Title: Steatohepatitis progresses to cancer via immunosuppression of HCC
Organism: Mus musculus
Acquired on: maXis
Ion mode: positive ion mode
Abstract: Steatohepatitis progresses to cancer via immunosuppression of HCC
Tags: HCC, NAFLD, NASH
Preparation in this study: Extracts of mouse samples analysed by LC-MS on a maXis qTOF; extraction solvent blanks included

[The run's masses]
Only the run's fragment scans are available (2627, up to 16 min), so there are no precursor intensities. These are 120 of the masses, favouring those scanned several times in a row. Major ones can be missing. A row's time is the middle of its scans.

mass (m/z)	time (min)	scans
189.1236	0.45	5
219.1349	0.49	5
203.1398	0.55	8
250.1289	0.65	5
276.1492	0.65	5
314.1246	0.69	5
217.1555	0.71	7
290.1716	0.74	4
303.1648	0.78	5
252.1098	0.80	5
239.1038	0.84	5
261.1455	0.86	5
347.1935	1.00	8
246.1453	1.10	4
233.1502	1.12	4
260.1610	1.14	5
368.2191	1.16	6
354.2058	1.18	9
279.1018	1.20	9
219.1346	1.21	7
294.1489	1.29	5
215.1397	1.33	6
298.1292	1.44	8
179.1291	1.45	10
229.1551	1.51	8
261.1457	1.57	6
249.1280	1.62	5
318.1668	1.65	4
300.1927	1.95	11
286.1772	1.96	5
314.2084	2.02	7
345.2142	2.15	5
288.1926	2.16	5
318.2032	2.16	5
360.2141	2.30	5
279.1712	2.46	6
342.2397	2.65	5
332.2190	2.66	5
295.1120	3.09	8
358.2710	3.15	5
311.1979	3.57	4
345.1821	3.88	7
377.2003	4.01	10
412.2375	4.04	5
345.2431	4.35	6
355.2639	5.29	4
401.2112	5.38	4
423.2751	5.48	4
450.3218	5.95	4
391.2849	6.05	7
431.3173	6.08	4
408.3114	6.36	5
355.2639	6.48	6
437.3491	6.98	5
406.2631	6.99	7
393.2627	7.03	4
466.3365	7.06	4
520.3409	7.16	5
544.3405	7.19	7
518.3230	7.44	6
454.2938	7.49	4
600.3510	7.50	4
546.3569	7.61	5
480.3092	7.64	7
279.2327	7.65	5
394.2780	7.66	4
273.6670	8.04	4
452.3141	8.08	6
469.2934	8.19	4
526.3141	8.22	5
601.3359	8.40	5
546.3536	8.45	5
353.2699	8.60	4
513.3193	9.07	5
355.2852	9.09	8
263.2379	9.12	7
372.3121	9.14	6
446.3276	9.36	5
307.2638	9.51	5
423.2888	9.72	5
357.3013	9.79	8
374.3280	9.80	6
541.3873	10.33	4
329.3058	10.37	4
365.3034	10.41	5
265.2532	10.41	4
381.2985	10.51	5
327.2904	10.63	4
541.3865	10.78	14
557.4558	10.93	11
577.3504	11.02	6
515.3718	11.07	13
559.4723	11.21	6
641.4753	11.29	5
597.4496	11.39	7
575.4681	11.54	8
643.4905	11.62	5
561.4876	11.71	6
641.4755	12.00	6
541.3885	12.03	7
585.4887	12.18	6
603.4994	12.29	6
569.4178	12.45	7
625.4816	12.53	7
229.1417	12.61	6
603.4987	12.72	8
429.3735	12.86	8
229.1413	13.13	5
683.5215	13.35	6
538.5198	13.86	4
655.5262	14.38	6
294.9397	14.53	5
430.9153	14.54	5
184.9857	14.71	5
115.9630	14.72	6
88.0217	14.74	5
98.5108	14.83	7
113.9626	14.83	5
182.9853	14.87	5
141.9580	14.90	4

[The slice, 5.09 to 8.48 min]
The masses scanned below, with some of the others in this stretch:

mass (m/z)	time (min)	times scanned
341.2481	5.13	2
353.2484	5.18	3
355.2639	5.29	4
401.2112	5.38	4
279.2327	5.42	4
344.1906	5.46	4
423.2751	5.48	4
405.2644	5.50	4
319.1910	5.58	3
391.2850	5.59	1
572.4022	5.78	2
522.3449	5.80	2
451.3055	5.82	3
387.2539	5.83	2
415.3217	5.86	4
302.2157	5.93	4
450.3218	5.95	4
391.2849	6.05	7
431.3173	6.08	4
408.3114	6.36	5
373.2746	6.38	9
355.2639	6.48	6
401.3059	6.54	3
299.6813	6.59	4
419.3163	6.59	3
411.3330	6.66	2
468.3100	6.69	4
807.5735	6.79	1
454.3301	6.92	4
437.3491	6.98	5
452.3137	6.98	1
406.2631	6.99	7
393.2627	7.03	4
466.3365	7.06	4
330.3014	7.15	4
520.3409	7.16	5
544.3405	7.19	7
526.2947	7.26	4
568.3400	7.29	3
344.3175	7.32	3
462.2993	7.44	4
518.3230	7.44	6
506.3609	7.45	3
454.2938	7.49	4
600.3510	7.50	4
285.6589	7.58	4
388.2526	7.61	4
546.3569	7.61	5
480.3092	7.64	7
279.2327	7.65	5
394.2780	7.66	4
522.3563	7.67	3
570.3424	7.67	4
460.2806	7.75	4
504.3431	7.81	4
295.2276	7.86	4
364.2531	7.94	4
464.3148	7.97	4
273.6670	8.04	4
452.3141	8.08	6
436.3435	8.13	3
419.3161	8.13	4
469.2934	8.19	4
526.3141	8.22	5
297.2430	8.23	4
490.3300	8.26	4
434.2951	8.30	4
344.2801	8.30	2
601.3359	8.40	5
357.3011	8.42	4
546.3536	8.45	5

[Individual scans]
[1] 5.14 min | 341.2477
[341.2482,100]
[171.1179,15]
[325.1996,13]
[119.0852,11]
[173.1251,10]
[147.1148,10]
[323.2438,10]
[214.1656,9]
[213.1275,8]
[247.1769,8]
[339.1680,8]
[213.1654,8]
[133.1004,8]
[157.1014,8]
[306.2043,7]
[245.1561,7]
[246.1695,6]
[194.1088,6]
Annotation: Best ion formula, uncertain: C23H33O2+.

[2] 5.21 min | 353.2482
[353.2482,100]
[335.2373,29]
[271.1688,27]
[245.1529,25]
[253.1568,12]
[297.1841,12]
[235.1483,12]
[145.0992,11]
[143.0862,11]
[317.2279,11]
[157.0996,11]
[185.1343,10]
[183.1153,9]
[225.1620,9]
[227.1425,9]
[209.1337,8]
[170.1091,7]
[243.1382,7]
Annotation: Composition C24H33O2+; not identified further. Class: Steroids and steroid derivatives. Possibly formed in the source.
Fragment ions:
- 353.2482 = precursor
- 335.2373 = C24H31O+ loss of H2O
- 297.1841 = C20H25O2+ loss of C4H8
- 271.1688 = C18H23O2+ loss of C6H10
- 253.1568 = C18H21O+
- 245.1529 = C16H21O2+
- 243.1382 = C16H19O2+
- 235.1483 = C18H19+
- 227.1425 = C16H19O+
- 225.1620 = C17H21+
- 183.1153 = C14H15+
- 170.1091 = C13H14+•
- 157.0996 = C12H13+

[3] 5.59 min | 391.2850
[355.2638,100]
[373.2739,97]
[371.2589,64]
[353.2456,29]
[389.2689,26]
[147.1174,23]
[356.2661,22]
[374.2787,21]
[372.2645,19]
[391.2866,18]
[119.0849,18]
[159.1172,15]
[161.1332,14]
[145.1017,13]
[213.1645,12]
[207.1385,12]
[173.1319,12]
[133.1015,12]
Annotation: Tentatively cholic acid, CC(CCC(=O)O)C1CCC2C3C(O)CC4CC(O)CCC4(C)C3CC(O)C12C or a related isomer (C24H40O5, [M+H-H2O]+).

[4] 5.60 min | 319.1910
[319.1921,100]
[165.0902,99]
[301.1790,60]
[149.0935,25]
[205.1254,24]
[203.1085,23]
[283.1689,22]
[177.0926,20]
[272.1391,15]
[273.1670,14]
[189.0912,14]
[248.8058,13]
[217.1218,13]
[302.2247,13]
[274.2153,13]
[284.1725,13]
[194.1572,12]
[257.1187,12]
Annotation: Neutral losses: H2O to 301.1790, 2 H2O to 283.1689. No formula scored well. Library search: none.

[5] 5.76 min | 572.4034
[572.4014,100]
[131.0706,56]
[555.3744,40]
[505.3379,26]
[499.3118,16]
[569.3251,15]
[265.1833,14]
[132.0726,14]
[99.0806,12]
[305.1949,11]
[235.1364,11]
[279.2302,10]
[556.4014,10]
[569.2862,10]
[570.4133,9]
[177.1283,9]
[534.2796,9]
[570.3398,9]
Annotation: Best ion formula, uncertain: C27H58NO11+. This scan alone may not settle the call.
Fragment ions:
- 572.4014 = precursor
- 555.3744 = C27H55O11+ loss of NH3
- 505.3379 = C26H49O9+
- 499.3118 = C23H47O11+ loss of C4H11N
- 305.1949 = C15H29O6+
- 279.2302 = C18H31O2+
- 131.0706 = C6H11O3+
- 99.0806 = C6H11O+

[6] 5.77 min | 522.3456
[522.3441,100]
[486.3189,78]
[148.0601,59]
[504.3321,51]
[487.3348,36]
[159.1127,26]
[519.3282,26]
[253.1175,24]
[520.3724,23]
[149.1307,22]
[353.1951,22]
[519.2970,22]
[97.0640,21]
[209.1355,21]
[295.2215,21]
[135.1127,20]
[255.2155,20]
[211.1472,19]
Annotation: Best ion formula, uncertain: C29H48NO7+. This scan alone may not settle the call.

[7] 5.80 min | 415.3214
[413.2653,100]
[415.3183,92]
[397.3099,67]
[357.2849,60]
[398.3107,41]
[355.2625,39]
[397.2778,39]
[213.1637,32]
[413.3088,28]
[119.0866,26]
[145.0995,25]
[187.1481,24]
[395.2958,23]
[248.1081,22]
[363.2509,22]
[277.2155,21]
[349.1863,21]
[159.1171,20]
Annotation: Composition C27H43O3+; not identified further. Some main peaks are unassigned, so the spectrum may be mixed.

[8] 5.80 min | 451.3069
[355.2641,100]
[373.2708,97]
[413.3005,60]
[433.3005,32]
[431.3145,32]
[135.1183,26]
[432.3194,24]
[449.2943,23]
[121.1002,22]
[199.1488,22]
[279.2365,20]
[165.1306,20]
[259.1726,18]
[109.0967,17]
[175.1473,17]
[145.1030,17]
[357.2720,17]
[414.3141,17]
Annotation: Best ion formula, uncertain: C26H43O6+. Some main peaks are unassigned, so the spectrum may be mixed.

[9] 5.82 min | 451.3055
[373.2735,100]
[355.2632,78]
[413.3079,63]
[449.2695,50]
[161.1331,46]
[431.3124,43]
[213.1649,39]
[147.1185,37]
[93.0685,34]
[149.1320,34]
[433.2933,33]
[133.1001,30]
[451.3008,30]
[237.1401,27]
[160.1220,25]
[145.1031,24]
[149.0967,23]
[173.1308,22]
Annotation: Best ion formula, uncertain: C26H43O6+.

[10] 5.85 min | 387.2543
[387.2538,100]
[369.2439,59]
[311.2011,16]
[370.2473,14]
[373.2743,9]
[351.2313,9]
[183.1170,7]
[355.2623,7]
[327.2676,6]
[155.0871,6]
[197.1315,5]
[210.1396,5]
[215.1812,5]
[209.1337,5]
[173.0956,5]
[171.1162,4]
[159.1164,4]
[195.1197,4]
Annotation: Composition C24H35O4+; not identified further. This scan alone may not settle the call.

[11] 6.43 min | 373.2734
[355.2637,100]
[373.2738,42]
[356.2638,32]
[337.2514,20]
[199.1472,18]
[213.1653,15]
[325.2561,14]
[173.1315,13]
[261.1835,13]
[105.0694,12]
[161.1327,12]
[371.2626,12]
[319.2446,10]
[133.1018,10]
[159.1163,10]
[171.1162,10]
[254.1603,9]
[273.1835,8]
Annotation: Composition C24H37O3+; not identified further.
Fragment ions:
- 373.2738 = precursor
- 355.2637 = C24H35O2+ loss of H2O
- 337.2514 = C24H33O+ loss of 2 H2O
- 273.1835 = C18H25O2+
- 261.1835 = C17H25O2+
- 199.1472 = C15H19+
- 173.1315 = C13H17+
- 171.1162 = C13H15+
- 161.1327 = C12H17+
- 159.1163 = C12H15+
- 105.0694 = C8H9+

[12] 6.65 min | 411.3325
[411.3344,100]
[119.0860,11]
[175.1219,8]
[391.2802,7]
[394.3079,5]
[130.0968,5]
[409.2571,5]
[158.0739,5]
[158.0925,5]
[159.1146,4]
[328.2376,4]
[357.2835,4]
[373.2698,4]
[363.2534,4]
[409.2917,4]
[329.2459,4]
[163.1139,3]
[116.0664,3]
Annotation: Tentative formulas, best first: C22H43N4O3+, score 0.72. If right, neutral C22H42N4O3, [M+H]+. If C22H43N4O3+: assigned ions: 357.2835 C18H37N4O3+, 175.1219 C11H15N2+, 158.0925 C6H12N3O2+, 130.0968 C5H12N3O+, 119.0860 C9H11+. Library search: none.

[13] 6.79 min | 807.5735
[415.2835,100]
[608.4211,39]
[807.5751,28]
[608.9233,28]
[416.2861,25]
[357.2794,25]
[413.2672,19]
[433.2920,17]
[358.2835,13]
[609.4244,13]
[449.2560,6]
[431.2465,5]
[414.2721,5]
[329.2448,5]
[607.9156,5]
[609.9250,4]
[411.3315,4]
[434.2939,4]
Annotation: Composition C48H80NaO8+; not identified further. Class: Steroids and steroid derivatives.
Fragment ions:
- 807.5751 = precursor
- 415.2835 = C26H39O4+
- 357.2794 = C24H37O2+

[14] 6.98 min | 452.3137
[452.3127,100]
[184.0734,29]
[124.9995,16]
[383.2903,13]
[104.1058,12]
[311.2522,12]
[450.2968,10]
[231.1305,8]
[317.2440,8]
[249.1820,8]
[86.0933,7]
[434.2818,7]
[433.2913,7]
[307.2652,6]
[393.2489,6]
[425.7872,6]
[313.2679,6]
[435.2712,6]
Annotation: Likely formula C22H46NO6P ([M+H]+, ion C22H47NO6P+).

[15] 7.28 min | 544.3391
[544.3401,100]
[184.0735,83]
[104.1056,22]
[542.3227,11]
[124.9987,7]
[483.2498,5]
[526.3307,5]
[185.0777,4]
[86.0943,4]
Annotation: Fragments are those of a lysophosphatidylcholine. Mass fits LPC 20:4, C28H50NO7P, as [M+H]+.
Fragment ions:
- 544.3401 = precursor
- 184.0735 = C5H15NO4P+
- 124.9987 = C2H6O4P+
- 104.1056 = C5H14NO+

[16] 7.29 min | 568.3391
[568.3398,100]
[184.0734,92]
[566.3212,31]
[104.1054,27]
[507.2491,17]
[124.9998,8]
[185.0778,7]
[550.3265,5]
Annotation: Lipid: LPC 22:6 (C30H50NO7P, [M+H]+).
Fragment ions:
- 568.3398 = precursor
- 550.3265 = C30H49NO6P+ loss of H2O
- 184.0734 = C5H15NO4P+
- 124.9998 = C2H6O4P+

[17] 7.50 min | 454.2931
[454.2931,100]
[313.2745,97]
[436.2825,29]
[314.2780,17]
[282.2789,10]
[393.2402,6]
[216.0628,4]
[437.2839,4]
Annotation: LPE 16:0, C21H44NO7P, [M+H]+; lysophosphatidylethanolamine by its class-specific fragments.
Fragment ions:
- 454.2931 = precursor
- 436.2825 = C21H43NO6P+ loss of H2O
- 393.2402 = C19H38O6P+ loss of C2H7NO
- 282.2789 = C18H36NO+
- 216.0628 = C5H15NO6P+

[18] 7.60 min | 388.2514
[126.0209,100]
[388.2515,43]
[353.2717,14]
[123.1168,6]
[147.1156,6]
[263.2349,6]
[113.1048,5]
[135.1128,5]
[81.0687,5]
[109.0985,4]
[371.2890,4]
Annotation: A weak lead: FA 18:2 amide of taurine, C20H37NO4S, [M+H]+.
Fragment ions:
- 388.2515 = precursor
- 263.2349 = C18H31O+
- 147.1156 = C11H15+
- 126.0209 = C2H8NO3S+
- 123.1168 = C9H15+
- 81.0687 = C6H9+

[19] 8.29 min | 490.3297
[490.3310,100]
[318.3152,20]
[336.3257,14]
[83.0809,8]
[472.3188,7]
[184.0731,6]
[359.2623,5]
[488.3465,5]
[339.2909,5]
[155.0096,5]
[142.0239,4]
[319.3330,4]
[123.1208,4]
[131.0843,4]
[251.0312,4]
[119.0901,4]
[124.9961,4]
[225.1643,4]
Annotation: Low-mass fragments fit 131.0843 C10H11+. No formula scored well. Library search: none.

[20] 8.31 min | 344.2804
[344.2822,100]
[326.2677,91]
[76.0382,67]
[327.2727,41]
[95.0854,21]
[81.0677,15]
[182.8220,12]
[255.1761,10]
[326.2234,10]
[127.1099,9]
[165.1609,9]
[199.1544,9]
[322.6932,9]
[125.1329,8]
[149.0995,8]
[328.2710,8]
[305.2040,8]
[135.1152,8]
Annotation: Neutral losses: H2O to 326.2677. Low-mass fragments fit 125.1329 C9H17+, 95.0854 C7H11+, 76.0382 C2H6NO2+. No formula scored well. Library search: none.

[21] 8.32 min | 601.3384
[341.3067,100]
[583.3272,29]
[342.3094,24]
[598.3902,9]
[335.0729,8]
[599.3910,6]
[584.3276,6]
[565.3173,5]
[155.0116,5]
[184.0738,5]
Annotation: Composition C27H54O12P+; not identified further. This scan alone may not settle the call.

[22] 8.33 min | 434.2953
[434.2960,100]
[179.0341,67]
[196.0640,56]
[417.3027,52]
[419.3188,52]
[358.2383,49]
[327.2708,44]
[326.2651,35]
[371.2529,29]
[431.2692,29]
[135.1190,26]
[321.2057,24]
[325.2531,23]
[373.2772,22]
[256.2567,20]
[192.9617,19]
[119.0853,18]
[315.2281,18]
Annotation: Low-mass fragments fit 119.0853 C9H11+. No formula scored well. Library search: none.

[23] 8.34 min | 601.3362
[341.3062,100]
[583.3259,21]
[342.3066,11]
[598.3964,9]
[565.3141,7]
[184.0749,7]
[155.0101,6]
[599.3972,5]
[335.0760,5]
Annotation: Composition C27H54O12P+; not identified further. This scan alone may not settle the call.

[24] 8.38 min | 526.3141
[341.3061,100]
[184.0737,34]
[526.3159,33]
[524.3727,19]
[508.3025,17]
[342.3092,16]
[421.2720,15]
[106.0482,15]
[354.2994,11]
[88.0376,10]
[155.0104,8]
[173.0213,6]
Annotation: Composition C24H49NO9P+; not identified further. This scan alone may not settle the call.

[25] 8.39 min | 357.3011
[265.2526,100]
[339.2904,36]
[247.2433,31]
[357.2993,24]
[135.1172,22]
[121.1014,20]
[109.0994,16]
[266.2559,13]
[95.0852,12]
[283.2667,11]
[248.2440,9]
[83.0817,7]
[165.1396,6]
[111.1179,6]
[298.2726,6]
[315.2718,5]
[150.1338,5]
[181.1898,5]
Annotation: Likely formula C21H40O4 ([M+H]+, ion C21H41O4+). This scan alone may not settle the call.
Fragment ions:
- 357.2993 = precursor
- 265.2526 = C18H33O+ loss of C3H8O3
- 135.1172 = C10H15+
- 121.1014 = C9H13+
- 95.0852 = C7H11+

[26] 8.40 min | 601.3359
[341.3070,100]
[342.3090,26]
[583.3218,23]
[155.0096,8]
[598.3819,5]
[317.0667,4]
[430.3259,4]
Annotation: Composition C27H54O12P+; not identified further. This scan alone may not settle the call.

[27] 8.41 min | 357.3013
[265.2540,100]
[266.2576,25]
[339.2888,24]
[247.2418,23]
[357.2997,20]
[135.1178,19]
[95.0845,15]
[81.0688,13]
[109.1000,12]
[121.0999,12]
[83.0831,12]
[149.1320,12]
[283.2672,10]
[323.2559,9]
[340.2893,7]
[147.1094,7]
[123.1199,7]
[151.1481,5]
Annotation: Composition C21H41O4+; not identified further. This scan alone may not settle the call.

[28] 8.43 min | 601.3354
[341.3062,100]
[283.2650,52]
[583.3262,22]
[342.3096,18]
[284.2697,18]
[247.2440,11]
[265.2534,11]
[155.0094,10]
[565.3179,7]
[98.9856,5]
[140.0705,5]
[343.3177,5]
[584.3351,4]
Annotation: Best ion formula, uncertain: C27H54O12P+. This scan alone may not settle the call.

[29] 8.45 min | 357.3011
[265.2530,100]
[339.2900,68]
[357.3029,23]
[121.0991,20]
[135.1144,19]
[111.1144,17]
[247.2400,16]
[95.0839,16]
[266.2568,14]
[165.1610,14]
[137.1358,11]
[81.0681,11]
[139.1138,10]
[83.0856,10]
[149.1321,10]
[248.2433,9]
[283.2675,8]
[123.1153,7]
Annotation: Composition C21H41O4+; not identified further. This scan alone may not settle the call.
Fragment ions:
- 339.2900 = C21H39O3+ loss of H2O
- 265.2530 = C18H33O+ loss of C3H8O3
- 247.2400 = C18H31+
- 149.1321 = C11H17+
- 83.0856 = C6H11+

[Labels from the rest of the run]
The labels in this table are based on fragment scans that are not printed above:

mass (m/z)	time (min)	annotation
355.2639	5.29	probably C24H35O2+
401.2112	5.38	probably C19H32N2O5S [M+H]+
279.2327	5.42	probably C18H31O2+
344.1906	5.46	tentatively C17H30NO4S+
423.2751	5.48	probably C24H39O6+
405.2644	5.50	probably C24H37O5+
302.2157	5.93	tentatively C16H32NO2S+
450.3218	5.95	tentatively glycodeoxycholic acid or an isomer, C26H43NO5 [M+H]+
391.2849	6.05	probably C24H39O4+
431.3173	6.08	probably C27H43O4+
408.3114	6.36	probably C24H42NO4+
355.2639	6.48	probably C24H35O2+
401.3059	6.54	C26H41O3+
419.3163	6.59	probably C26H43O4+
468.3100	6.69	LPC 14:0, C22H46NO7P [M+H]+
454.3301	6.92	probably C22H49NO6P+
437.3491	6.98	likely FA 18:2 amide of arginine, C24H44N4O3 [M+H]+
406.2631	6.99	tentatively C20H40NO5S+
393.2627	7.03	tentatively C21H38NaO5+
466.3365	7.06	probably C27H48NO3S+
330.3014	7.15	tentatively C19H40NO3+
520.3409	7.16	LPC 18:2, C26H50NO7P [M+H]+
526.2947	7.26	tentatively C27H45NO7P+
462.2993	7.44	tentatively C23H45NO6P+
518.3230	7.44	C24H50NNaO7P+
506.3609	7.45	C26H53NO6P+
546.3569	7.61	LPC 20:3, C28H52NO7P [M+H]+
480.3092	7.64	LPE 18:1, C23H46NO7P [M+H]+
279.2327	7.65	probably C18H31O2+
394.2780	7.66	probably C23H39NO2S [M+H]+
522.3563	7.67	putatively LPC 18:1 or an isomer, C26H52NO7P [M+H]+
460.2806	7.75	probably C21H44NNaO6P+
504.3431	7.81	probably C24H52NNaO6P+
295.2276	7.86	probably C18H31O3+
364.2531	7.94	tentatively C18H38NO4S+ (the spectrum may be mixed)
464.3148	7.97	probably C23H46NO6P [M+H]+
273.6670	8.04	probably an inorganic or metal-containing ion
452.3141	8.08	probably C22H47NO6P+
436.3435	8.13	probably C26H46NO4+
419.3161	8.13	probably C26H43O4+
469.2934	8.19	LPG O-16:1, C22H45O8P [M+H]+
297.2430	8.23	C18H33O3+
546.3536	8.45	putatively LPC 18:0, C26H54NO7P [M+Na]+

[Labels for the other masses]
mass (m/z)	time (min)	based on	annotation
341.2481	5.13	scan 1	tentatively C23H33O2+
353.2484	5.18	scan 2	C24H33O2+
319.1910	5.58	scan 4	not assigned
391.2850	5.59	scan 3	tentatively cholic acid or an isomer, C24H40O5 [M+H-H2O]+
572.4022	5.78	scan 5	tentatively C27H58NO11+
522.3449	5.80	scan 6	tentatively C29H48NO7+
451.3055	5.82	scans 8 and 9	tentatively C26H43O6+ (the spectrum may be mixed)
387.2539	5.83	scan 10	probably C24H35O4+
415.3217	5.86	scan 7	probably C27H43O3+ (the spectrum may be mixed)
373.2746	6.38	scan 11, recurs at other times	C24H37O3+ (perhaps background, or a peak's tail)
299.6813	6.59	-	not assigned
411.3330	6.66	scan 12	not assigned
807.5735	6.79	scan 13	C48H80NaO8+
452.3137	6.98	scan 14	probably C22H46NO6P [M+H]+
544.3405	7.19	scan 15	LPC 20:4, C28H50NO7P [M+H]+
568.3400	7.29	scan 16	LPC 22:6, C30H50NO7P [M+H]+
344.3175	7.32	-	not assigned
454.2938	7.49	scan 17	LPE 16:0, C21H44NO7P [M+H]+
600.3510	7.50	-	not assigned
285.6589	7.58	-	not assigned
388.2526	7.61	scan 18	tentatively FA 18:2 amide of taurine, C20H37NO4S [M+H]+
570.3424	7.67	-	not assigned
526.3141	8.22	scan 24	probably C24H49NO9P+
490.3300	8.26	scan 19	not assigned
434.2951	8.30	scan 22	not assigned
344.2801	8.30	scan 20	not assigned
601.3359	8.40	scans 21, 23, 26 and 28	probably C27H54O12P+
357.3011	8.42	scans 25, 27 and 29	probably C21H40O4 [M+H]+